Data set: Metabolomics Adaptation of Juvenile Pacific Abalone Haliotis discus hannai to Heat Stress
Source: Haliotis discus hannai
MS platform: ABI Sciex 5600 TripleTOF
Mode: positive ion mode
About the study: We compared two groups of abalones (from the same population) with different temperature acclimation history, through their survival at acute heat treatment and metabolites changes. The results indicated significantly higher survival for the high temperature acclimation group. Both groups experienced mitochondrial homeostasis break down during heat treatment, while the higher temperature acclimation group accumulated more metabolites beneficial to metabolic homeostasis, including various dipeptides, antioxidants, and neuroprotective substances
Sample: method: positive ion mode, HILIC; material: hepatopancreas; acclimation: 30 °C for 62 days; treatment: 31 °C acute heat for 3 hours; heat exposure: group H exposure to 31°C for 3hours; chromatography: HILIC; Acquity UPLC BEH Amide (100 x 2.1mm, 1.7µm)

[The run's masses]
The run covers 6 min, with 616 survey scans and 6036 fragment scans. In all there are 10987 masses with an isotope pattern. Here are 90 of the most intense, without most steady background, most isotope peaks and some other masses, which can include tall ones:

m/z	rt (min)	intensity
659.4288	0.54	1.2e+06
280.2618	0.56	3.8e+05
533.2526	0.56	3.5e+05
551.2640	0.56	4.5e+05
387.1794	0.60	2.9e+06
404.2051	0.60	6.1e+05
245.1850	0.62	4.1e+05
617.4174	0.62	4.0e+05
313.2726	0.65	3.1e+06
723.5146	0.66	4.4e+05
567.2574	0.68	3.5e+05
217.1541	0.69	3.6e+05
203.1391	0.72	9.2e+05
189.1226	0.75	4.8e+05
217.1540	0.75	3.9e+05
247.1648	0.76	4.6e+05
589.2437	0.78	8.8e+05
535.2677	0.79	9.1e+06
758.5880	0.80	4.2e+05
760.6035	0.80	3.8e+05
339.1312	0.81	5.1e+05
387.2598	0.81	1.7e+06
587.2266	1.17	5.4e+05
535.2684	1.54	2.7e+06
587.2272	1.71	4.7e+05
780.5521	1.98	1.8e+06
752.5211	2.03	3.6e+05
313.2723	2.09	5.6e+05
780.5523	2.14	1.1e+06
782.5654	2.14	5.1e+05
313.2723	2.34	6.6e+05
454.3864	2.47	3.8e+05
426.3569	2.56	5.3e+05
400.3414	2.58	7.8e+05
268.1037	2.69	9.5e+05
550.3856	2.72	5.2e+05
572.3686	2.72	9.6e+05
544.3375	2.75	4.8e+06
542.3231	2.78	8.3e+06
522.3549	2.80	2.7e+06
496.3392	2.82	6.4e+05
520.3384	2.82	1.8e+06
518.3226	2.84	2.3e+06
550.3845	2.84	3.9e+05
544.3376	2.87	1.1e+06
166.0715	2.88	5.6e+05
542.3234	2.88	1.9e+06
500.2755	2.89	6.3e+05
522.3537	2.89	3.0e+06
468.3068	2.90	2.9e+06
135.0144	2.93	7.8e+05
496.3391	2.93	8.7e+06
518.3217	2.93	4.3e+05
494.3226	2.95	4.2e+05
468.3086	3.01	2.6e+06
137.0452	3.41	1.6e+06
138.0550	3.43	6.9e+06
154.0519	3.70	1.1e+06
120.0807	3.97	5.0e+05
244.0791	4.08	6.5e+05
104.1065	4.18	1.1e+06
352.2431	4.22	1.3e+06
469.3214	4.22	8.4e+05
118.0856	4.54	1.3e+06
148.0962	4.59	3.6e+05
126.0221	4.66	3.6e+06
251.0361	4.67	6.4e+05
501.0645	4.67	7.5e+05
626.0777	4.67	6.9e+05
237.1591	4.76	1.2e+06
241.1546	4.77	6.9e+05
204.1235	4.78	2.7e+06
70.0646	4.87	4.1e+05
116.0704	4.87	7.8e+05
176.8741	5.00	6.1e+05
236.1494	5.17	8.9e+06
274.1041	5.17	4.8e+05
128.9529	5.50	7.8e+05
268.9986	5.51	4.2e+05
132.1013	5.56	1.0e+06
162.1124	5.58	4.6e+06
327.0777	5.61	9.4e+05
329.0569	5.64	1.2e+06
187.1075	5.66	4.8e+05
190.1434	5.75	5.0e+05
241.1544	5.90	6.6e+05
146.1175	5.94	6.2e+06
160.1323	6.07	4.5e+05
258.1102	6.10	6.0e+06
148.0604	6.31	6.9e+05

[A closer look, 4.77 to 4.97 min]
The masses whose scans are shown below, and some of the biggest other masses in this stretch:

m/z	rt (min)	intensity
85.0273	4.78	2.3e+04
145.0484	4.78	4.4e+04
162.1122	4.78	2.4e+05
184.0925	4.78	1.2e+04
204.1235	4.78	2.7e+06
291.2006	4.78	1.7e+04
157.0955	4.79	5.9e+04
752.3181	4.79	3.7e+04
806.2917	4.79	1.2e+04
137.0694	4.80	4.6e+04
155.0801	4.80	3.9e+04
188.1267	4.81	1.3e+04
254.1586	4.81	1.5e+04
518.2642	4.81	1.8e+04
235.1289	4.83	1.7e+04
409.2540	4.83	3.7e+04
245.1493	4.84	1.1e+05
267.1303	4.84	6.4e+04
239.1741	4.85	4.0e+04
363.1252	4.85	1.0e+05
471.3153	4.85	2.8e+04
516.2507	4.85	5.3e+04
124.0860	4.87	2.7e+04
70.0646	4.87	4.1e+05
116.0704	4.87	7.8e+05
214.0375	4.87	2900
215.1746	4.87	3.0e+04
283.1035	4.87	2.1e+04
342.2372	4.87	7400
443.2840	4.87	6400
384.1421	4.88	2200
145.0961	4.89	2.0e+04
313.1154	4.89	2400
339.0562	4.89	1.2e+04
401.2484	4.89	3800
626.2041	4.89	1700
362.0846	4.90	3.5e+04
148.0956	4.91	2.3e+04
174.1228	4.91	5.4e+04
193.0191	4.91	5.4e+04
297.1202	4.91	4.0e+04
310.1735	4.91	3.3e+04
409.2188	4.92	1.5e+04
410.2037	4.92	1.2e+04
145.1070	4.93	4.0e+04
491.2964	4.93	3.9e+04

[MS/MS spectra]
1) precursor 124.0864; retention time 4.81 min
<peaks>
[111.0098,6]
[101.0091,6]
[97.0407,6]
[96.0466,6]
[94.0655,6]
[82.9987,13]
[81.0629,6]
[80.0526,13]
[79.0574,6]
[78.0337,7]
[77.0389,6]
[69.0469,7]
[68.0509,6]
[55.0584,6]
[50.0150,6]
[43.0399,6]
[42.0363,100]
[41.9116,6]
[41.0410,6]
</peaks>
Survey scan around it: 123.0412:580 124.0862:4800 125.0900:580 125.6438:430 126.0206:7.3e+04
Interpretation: Ion formula probably C6H10N3+. Much of the strong signal is not assigned to this ion.

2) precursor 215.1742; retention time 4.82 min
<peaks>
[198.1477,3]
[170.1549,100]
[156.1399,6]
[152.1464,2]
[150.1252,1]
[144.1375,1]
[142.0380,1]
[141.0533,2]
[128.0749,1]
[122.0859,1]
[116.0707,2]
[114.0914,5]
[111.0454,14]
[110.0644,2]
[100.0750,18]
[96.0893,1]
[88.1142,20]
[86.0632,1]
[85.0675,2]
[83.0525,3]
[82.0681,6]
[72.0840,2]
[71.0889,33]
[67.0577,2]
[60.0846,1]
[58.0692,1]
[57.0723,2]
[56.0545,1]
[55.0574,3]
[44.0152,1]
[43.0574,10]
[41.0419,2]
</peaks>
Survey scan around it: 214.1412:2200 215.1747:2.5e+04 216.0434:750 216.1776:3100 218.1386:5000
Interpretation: [M+H]+ of C11H22N2O2; a weak lead is N'-pentylhexanediamide, CCCCCNC(=O)CCCCC(N)=O or something close to it.
Peak formulas, by exact mass:
- 170.1549: C10H20NO+ (CH3NO lost)
- 156.1399: C9H18NO+ (C2H5NO lost)
- 114.0914: C6H12NO+ (C5H11NO lost)
- 111.0454: C6H7O2+
- 100.0750: C5H10NO+ (C6H13NO lost)
- 88.1142: C5H14N+ (C6H9NO2 lost)
Ranked candidates for C11H22N2O2 [M+H]+:
- N'-pentylhexanediamide, CCCCCNC(=O)CCCCC(N)=O (43%)
- something else (57%)

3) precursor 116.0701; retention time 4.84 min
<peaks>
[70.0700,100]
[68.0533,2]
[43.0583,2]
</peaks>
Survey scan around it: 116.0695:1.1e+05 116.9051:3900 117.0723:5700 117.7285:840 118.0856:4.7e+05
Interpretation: Composition C5H10NO2+; not identified further. Much of the strong signal is not assigned to this ion.

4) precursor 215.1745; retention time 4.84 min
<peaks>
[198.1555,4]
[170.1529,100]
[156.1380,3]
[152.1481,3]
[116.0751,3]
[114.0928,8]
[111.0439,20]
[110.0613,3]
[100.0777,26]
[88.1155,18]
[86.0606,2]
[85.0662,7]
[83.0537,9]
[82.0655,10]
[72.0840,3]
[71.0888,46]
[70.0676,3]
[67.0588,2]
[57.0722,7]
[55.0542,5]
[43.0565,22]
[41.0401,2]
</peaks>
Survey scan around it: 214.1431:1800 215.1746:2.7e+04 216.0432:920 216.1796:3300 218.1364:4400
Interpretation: Ion formula probably C11H23N2O2+. Another ion of the same compound would help confirm this.

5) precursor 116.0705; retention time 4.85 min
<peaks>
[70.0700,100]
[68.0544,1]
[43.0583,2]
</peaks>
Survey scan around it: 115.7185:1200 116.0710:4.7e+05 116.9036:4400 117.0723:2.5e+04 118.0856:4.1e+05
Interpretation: Composition C5H10NO2+; not identified further. Much of the strong signal is not assigned to this ion.

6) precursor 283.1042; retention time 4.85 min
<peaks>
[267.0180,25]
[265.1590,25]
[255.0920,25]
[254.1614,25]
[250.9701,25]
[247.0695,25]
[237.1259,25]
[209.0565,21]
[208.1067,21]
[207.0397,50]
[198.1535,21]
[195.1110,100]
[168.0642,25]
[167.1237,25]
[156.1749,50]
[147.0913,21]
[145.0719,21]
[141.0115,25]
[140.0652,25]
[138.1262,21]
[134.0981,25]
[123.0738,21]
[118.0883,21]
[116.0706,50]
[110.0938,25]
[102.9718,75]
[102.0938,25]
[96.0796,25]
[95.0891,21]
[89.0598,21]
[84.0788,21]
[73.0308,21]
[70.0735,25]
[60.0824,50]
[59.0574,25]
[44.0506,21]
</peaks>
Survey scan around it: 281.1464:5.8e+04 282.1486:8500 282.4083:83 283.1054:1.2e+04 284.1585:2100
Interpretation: Low-mass fragments fit 118.0883 C5H12NO2+, 116.0706 C5H10NO2+, 89.0598 C4H9O2+, 60.0824 C3H10N+, 44.0506 C2H6N+.

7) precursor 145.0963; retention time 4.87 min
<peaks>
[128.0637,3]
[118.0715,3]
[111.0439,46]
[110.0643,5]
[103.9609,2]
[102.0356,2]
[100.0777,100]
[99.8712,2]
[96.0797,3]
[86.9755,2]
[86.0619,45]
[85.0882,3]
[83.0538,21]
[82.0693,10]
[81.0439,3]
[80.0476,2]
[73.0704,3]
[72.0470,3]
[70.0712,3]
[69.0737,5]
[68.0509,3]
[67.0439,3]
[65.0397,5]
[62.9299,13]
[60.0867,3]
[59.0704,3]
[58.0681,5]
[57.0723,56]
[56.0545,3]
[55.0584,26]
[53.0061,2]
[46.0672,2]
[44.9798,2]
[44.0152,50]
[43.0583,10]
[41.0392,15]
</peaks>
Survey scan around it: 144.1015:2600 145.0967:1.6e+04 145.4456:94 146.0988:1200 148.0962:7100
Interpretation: [M+H]+ of C6H12N2O2; a weak lead is Adipamide, NC(=O)CCCCC(N)=O or something close to it. Much of the strong signal is not assigned to this ion.

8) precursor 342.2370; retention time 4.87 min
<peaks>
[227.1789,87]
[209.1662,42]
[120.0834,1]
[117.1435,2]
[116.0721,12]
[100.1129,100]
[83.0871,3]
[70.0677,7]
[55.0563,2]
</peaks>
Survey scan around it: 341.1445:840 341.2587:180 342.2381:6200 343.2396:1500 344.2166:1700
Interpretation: Ranked ion formulas (unconfirmed): C17H32N3O4+ 0.80. If right, neutral C17H31N3O4, [M+H]+. Under C17H32N3O4+: fragments: 227.1789 C12H23N2O2+, 209.1662 C12H21N2O+, 116.0721 C5H10NO2+, 100.1129 C6H14N+.

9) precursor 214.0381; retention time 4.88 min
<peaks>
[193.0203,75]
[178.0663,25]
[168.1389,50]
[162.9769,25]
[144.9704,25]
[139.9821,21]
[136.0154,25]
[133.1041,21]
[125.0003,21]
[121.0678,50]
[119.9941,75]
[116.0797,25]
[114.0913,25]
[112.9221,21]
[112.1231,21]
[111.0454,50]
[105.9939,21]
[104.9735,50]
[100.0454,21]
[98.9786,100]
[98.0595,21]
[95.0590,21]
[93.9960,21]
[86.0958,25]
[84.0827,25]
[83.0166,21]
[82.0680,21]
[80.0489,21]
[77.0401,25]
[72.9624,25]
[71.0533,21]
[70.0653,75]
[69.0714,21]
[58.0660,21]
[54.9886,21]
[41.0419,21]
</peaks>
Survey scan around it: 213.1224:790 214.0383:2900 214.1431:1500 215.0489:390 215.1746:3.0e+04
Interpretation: Low-mass fragments fit 77.0401 C6H5+, 70.0653 C4H8N+, 69.0714 C5H9+, 58.0660 C3H8N+.

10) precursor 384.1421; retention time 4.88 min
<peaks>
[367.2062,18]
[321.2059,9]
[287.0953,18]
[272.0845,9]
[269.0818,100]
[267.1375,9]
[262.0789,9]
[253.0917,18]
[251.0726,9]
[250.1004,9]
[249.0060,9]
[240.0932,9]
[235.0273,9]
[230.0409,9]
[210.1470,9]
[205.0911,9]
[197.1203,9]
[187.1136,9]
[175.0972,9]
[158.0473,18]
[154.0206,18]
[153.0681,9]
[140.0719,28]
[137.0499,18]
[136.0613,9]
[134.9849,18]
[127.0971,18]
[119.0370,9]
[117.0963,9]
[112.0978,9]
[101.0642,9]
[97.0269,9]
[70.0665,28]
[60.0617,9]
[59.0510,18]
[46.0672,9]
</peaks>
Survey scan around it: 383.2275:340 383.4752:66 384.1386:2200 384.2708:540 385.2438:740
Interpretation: Low-mass fragments fit 70.0665 C4H8N+, 59.0510 C3H7O+.

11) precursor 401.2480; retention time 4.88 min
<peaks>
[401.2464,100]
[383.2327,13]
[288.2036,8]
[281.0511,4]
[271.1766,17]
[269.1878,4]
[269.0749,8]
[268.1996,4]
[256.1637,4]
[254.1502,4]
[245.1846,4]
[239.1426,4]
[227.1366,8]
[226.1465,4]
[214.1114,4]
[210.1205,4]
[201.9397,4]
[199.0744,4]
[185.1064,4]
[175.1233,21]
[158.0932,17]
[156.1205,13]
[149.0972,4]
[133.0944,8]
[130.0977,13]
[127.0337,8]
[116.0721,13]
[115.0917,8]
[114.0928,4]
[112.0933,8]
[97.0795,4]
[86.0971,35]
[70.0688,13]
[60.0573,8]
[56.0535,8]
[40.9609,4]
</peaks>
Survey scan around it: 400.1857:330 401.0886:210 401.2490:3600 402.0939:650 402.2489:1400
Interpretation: Low-mass fragments fit 116.0721 C5H10NO2+, 86.0971 C5H12N+.

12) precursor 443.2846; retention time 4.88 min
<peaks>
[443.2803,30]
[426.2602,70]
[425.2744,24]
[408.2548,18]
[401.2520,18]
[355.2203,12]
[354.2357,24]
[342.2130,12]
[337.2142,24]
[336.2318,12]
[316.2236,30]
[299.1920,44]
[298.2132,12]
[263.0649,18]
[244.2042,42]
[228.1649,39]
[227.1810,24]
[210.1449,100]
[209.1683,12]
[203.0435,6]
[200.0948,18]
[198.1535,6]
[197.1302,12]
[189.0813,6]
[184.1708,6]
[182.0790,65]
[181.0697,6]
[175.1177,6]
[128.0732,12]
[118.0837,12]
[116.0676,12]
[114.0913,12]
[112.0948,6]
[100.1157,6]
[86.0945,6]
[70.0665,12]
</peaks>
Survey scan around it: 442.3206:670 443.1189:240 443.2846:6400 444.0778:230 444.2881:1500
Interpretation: Likely formula C21H38N4O6 ([M+H]+, ion C21H39N4O6+). Likely class: Carboxylic acids and derivatives.
Peak formulas, by exact mass:
- 426.2602: C21H36N3O6+ (NH3 lost)
- 408.2548: C21H34N3O5+ (H2O + NH3 lost)
- 337.2142: C18H29N2O4+ (C3H10N2O2 lost)
- 336.2318: C18H30N3O3+ (C3H9NO3 lost)
- 316.2236: C15H30N3O4+ (C6H9NO2 lost)
- 299.1920: C10H27N4O6+ (C11H12 lost)
- 298.2132: C15H28N3O3+ (C6H11NO3 lost)
- 244.2042: C12H26N3O2+ (C9H13NO4 lost)
- 227.1810: C17H23+
- 210.1449: C7H20N3O4+
- 209.1683: C12H21N2O+
- 203.0435: C5H7N4O5+
- 200.0948: C9H14NO4+
- 197.1302: C10H17N2O2+
- 184.1708: C11H22NO+
- 182.0790: C4H12N3O5+
- 114.0913: C6H12NO+
- 70.0665: C4H8N+

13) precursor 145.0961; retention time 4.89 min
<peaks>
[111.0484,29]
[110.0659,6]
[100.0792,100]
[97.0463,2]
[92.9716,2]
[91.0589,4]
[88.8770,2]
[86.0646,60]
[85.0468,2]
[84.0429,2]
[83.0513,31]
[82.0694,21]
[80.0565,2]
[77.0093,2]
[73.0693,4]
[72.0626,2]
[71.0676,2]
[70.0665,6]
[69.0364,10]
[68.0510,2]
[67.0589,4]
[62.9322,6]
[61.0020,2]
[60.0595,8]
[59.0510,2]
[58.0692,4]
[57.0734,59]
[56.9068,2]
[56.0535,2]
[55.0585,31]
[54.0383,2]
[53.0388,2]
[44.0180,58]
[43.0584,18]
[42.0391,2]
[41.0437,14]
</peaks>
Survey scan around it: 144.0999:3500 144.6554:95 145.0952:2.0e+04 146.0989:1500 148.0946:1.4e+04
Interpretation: Composition C6H13N2O2+; not identified further. Much of the strong signal is not assigned to this ion.

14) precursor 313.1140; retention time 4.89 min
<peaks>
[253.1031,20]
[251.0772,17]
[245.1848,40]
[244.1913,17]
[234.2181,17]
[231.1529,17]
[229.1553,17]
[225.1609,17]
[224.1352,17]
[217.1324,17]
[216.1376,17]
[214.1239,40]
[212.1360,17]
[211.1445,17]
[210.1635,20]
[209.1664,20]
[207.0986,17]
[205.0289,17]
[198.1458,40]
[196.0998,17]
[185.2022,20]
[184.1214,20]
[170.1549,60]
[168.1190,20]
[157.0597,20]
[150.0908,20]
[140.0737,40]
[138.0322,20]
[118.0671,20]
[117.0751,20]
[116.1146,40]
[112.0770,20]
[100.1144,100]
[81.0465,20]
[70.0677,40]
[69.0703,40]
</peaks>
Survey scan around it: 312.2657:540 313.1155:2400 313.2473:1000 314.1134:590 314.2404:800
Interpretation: Low-mass fragments fit 100.1144 C6H14N+, 81.0465 C4H5N2+, 69.0703 C5H9+.

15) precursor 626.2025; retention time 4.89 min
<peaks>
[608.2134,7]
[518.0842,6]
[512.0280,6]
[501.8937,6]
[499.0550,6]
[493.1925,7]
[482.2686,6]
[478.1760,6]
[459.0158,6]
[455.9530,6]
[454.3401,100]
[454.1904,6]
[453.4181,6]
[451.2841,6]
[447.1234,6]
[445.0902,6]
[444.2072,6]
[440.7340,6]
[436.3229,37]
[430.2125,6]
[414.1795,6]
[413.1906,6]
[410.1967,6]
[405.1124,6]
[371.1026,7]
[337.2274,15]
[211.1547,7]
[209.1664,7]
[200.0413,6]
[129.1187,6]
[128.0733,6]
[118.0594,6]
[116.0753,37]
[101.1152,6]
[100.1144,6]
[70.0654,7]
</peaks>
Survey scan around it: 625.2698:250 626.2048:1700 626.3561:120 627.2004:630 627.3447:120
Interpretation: Low-mass fragments fit 100.1144 C6H14N+, 70.0654 C4H8N+.

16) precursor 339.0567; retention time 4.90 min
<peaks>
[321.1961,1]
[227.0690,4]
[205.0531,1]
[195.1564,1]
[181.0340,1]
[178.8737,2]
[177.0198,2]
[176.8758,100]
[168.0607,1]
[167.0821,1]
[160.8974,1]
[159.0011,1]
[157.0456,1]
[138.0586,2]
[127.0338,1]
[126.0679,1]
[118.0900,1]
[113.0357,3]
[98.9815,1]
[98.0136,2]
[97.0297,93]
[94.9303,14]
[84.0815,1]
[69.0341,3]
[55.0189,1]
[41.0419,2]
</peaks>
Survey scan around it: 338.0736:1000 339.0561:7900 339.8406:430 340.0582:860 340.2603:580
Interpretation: Likely inorganic or metal-containing ion.

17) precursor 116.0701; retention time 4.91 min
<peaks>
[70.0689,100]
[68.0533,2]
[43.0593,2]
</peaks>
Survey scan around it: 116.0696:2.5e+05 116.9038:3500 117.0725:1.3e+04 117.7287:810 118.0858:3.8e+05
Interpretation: Composition C5H10NO2+; not identified further. Much of the strong signal is not assigned to this ion.

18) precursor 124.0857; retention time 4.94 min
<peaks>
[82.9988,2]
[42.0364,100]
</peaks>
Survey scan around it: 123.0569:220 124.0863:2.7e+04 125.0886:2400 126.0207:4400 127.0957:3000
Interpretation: Ion formula probably C6H10N3+. This scan alone may not settle the call. Much of the strong signal is not assigned to this ion.

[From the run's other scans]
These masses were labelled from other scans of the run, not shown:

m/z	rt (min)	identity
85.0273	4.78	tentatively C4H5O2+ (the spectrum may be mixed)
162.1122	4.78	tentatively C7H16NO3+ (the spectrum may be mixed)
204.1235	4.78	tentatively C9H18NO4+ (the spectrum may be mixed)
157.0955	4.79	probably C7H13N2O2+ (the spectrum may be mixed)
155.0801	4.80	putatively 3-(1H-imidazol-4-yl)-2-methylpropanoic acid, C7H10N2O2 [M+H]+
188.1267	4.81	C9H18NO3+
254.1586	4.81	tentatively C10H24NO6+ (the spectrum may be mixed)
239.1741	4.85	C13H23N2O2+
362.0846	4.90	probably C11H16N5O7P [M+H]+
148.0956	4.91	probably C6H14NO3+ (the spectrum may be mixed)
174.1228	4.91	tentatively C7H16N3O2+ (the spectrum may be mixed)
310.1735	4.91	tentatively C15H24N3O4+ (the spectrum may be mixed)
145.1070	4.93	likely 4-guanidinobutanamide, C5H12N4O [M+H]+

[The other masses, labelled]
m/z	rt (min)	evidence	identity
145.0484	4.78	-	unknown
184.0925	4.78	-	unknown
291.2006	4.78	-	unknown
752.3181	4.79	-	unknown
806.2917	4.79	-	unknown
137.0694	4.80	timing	probably [M+H-H2O]+ of the molecule that gives 155.0801 (putatively 3-(1H-imidazol-4-yl)-2-methylpropanoic acid)
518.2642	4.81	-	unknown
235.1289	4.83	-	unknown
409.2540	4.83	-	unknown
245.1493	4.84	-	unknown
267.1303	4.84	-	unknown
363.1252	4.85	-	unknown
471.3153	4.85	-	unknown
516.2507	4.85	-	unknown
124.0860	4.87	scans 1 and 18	tentatively C6H10N3+ (the spectrum may be mixed)
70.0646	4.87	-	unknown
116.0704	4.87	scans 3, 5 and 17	probably C5H10NO2+ (the spectrum may be mixed)
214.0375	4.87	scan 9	unknown
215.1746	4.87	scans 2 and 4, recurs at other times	tentatively N'-pentylhexanediamide or an isomer, C11H22N2O2 [M+H]+ (perhaps background, or a peak's tail)
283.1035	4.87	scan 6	unknown
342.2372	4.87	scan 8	unknown
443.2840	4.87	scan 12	probably C21H38N4O6 [M+H]+
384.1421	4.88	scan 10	unknown
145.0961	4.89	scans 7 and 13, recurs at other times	tentatively Adipamide or an isomer, C6H12N2O2 [M+H]+ (the spectrum may be mixed) (perhaps background, or a peak's tail)
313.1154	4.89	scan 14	unknown
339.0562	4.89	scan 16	probably an inorganic or metal-containing ion
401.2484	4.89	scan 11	unknown
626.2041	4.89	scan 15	unknown
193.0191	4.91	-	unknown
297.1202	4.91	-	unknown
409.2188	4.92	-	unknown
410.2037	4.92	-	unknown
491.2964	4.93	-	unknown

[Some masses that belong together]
- At 4.80 min, 2 masses probably come from one molecule, putatively 3-(1H-imidazol-4-yl)-2-methylpropanoic acid (C7H10N2O2): 155.0801 [M+H]+ and 137.0694 [M+H-H2O]+.